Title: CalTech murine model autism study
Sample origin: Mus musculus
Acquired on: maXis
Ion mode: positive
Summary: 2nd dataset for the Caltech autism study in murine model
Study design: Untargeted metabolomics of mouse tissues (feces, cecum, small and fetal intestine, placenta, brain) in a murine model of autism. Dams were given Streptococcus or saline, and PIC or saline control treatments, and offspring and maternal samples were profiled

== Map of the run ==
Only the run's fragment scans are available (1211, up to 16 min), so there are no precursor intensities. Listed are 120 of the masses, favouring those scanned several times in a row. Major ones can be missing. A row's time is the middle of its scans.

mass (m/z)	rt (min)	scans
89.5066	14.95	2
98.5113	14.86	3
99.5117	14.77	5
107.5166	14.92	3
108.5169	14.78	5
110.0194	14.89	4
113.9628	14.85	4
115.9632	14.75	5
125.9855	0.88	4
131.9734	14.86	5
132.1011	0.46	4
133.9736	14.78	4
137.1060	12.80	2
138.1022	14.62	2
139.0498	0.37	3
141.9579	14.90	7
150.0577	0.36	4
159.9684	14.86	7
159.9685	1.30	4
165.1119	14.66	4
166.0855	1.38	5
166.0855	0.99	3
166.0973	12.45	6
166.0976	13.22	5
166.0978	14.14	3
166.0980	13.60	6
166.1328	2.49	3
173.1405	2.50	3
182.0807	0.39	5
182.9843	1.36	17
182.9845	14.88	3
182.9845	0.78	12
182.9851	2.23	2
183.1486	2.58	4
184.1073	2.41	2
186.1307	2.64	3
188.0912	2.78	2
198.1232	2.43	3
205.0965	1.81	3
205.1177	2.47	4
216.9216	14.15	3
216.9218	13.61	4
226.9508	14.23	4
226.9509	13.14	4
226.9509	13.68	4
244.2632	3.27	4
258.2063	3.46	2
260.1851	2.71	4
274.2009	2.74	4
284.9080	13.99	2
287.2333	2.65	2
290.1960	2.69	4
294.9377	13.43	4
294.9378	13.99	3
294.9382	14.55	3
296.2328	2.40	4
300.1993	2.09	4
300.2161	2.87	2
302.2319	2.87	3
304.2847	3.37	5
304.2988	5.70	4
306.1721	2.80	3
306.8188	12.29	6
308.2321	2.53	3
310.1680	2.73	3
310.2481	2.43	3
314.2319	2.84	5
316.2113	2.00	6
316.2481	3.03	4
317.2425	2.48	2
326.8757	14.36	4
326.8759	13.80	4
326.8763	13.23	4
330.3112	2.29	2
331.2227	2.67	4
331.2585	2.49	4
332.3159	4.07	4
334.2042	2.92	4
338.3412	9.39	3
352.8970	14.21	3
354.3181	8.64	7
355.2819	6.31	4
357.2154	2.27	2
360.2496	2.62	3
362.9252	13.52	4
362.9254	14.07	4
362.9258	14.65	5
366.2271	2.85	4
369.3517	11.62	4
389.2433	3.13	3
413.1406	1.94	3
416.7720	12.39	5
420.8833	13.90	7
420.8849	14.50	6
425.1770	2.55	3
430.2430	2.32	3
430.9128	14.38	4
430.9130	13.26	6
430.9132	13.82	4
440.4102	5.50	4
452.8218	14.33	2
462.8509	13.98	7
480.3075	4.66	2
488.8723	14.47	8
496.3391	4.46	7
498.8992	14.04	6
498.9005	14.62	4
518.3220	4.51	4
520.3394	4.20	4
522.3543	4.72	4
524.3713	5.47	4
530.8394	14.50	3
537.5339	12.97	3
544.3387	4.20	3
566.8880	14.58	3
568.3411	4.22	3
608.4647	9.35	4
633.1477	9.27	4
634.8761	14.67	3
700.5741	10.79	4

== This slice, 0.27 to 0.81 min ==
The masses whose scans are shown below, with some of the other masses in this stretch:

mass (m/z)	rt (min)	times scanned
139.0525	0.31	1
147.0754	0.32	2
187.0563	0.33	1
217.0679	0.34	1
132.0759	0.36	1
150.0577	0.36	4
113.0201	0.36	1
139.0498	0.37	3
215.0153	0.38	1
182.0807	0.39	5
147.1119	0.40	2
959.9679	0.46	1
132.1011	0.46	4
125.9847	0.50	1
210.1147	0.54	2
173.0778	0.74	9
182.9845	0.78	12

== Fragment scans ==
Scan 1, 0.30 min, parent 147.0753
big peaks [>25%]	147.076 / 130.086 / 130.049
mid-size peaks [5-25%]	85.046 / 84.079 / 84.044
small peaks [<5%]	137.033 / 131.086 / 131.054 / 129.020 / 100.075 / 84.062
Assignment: Likely formula C5H10N2O3 ([M+H]+, ion C5H11N2O3+). Class: Carboxylic acids and derivatives.
Annotated peaks:
147.076 precursor
130.049 C5H8NO3+ (NH3 lost)
84.044 C4H6NO+ (CH5NO2 lost)
Chance of each structure for C5H10N2O3 [M+H]+:
Glutamine, NC(=O)CCC(N)C(=O)O: 0.20
4,5-diamino-2-oxopentanoic acid, NCC(N)CC(=O)C(=O)O: 0.05
not listed: 0.75

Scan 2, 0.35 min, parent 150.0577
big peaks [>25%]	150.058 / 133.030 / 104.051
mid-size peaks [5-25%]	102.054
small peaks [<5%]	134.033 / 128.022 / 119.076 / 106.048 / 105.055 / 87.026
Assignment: [M+H]+ of C5H11NO2S, probably Methionine, CSCCC(N)C(=O)O. Class: Carboxylic acids and derivatives. A better scan would help confirm this.
Annotated peaks:
150.058 precursor
104.051 C4H10NS+ (CH2O2 lost)
102.054 C4H8NO2+ (CH4S lost)
Chance of each structure for C5H11NO2S [M+H]+:
Methionine, CSCCC(N)C(=O)O: 0.80
not listed: 0.20

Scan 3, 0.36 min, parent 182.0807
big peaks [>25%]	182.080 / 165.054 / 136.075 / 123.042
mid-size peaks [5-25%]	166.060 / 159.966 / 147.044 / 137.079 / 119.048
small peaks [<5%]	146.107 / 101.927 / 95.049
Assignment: Tyrosine, C9H11NO3, [M+H]+, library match (level 2). SMILES NC(Cc1ccc(O)cc1)C(=O)O.
Annotated peaks:
182.080 precursor
165.054 C9H9O3+ (NH3 lost)
147.044 C9H7O2+ (H2O + NH3 lost)
136.075 C8H10NO+ (CH2O2 lost)
119.048 C8H7O+ (CH5NO2 lost)
95.049 C6H7O+ (C3H5NO2 lost)

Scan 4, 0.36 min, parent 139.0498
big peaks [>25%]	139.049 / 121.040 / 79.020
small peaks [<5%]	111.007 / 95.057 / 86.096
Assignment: Likely formula C6H6N2O2 ([M+H]+, ion C6H7N2O2+).

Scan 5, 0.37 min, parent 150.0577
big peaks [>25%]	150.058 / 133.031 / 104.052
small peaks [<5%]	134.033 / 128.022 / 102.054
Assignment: [M+H]+ of C5H11NO2S: Methionine, CSCCC(N)C(=O)O.
Annotated peaks:
150.058 precursor
133.031 C5H9O2S+ (NH3 lost)
104.052 C4H10NS+ (CH2O2 lost)
102.054 C4H8NO2+ (CH4S lost)
Chance of each structure for C5H11NO2S [M+H]+:
Methionine, CSCCC(N)C(=O)O: 0.91
not listed: 0.09

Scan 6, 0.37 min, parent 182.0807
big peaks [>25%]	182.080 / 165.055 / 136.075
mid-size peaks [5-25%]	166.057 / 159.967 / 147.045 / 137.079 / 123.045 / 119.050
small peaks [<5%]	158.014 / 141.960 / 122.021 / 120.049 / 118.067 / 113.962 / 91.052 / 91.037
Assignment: [M+H]+, C9H11NO3, NC(Cc1ccc(O)cc1)C(=O)O, Tyrosine [level 2].
Annotated peaks:
182.080 precursor
165.055 C9H9O3+ (NH3 lost)
147.045 C9H7O2+ (H2O + NH3 lost)
136.075 C8H10NO+ (CH2O2 lost)
123.045 C7H7O2+ (C2H5NO lost)
119.050 C8H7O+ (CH5NO2 lost)

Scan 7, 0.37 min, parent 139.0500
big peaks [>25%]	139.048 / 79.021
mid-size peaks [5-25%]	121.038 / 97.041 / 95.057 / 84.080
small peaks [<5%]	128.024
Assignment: Ion formula C6H7N2O2+; adduct and structure open. A better scan would help confirm this.

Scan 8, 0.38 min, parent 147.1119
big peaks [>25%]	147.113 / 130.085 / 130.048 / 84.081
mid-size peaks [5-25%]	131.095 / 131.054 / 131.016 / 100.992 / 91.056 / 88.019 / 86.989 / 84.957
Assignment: Ion formula probably C6H15N2O2+.

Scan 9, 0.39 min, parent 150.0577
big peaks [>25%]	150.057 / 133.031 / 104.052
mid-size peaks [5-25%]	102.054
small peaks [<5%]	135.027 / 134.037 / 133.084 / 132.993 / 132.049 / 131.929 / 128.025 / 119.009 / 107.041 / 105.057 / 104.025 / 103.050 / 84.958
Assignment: [M+H]+ of C5H11NO2S: Methionine, CSCCC(N)C(=O)O. Class: Carboxylic acids and derivatives.
Annotated peaks:
150.057 precursor
133.031 C5H9O2S+ (NH3 lost)
104.052 C4H10NS+ (CH2O2 lost)
102.054 C4H8NO2+ (CH4S lost)
Chance of each structure for C5H11NO2S [M+H]+:
Methionine, CSCCC(N)C(=O)O: 0.90
not listed: 0.10

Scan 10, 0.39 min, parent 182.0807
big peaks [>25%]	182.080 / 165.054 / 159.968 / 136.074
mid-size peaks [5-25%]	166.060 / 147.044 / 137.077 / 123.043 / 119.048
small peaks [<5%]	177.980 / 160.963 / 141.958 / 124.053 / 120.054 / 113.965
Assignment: Tentative: Tyrosine (C9H11NO3, [M+H]+), NC(Cc1ccc(O)cc1)C(=O)O, or a close isomer. Class: Organic acids and derivatives > Carboxylic acids and derivatives.
Annotated peaks:
182.080 precursor
165.054 C9H9O3+ (NH3 lost)
147.044 C9H7O2+ (H2O + NH3 lost)
136.074 C8H10NO+ (CH2O2 lost)
123.043 C7H7O2+ (C2H5NO lost)
119.048 C8H7O+ (CH5NO2 lost)

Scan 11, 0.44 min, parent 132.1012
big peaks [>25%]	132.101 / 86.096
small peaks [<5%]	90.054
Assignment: Likely formula C6H13NO2 ([M+H]+, ion C6H14NO2+). Class: Carboxylic acids and derivatives.
Annotated peaks:
132.101 precursor
86.096 C5H12N+ (CH2O2 lost)
Chance of each structure for C6H13NO2 [M+H]+:
2-(propylamino)propanoic acid, CCCNC(C)C(=O)O: 0.08
Leucine, CC(C)CC(N)C(=O)O: 0.08
not listed: 0.84

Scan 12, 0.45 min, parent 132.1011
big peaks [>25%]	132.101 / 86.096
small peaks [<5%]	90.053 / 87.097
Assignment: Likely formula C6H13NO2 ([M+H]+, ion C6H14NO2+). Class: Carboxylic acids and derivatives.
Annotated peaks:
132.101 precursor
86.096 C5H12N+ (CH2O2 lost)
Chance of each structure for C6H13NO2 [M+H]+:
2-(propylamino)propanoic acid, CCCNC(C)C(=O)O: 0.08
Leucine, CC(C)CC(N)C(=O)O: 0.08
not listed: 0.84

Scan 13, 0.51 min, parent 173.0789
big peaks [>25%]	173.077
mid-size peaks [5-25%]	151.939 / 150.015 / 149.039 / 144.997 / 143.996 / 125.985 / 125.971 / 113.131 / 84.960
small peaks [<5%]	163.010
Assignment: Reads as inorganic or metal-containing ion. A better scan would help confirm this.

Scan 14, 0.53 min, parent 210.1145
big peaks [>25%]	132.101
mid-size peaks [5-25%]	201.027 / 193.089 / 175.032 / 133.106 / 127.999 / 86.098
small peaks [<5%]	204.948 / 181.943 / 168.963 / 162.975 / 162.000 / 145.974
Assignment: Formula candidates: C8H20NO3S+, score 0.30.

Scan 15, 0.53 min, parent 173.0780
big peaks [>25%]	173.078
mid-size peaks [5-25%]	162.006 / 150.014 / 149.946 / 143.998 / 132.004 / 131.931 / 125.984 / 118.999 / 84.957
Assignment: Reads as inorganic or metal-containing ion. A better scan would help confirm this.

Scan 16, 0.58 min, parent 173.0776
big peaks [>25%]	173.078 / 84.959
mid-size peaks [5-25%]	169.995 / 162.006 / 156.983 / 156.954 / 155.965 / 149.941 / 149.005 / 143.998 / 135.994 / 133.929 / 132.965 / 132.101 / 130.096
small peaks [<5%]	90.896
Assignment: Reads as inorganic or metal-containing ion. A better scan would help confirm this.

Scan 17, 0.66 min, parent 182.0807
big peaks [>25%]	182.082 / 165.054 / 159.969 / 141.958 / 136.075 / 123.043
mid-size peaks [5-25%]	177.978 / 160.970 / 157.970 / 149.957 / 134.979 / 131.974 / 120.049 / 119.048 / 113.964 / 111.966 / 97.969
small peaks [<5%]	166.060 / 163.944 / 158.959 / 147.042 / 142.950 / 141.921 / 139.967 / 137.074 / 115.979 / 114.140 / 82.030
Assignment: Ion formula C9H12NO3+; adduct and structure open.

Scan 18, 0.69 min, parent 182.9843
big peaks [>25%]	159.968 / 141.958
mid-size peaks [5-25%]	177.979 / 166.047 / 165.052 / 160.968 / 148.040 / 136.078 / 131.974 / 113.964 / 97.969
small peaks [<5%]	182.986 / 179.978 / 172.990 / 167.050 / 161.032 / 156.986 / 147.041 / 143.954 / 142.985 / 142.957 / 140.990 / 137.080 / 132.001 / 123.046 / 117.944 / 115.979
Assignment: Reads as inorganic or metal-containing ion.

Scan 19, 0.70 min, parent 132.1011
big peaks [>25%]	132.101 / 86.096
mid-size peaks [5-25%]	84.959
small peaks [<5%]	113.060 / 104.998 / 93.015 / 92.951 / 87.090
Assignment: Tentatively Leucine, CC(C)CC(N)C(=O)O or a related isomer (C6H13NO2, [M+H]+). Class: Carboxylic acids and derivatives.
Annotated peaks:
132.101 precursor
86.096 C5H12N+ (CH2O2 lost)

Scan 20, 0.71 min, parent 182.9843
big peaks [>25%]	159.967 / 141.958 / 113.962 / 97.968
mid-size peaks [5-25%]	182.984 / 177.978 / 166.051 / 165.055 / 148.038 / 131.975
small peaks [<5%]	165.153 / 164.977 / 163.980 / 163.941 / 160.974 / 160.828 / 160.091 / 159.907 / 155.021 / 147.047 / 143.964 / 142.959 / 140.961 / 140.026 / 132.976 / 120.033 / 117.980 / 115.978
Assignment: Reads as inorganic or metal-containing ion.

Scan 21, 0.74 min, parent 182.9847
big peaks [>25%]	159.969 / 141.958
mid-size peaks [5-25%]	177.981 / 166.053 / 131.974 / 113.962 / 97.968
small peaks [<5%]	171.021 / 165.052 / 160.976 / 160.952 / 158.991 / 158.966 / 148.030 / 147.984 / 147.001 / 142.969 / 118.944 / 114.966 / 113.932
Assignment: Reads as inorganic or metal-containing ion.

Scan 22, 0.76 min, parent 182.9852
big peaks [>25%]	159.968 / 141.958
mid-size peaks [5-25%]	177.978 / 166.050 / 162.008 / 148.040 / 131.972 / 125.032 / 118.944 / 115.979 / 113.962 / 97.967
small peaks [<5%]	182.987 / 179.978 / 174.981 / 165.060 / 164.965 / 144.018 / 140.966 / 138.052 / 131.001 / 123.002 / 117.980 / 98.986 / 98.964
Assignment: Reads as inorganic or metal-containing ion.

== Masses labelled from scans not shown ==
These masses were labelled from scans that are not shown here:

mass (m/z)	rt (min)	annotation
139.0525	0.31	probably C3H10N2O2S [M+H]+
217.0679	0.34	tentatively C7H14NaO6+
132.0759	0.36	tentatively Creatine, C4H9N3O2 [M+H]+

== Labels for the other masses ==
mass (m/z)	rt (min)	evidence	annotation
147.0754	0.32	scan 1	probably C5H10N2O3 [M+H]+
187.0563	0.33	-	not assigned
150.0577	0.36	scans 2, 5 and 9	likely Methionine, C5H11NO2S [M+H]+
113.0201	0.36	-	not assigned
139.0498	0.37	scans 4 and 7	probably C6H6N2O2 [M+H]+
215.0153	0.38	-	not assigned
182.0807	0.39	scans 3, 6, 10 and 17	putatively Tyrosine, C9H11NO3 [M+H]+
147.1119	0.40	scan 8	tentatively C6H15N2O2+
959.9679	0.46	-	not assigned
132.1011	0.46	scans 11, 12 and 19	tentatively Leucine or an isomer, C6H13NO2 [M+H]+
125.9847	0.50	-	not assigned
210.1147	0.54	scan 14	not assigned
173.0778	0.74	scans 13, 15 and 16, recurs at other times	probably an inorganic or metal-containing ion (perhaps background, or a peak's tail)
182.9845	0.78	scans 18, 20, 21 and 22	probably an inorganic or metal-containing ion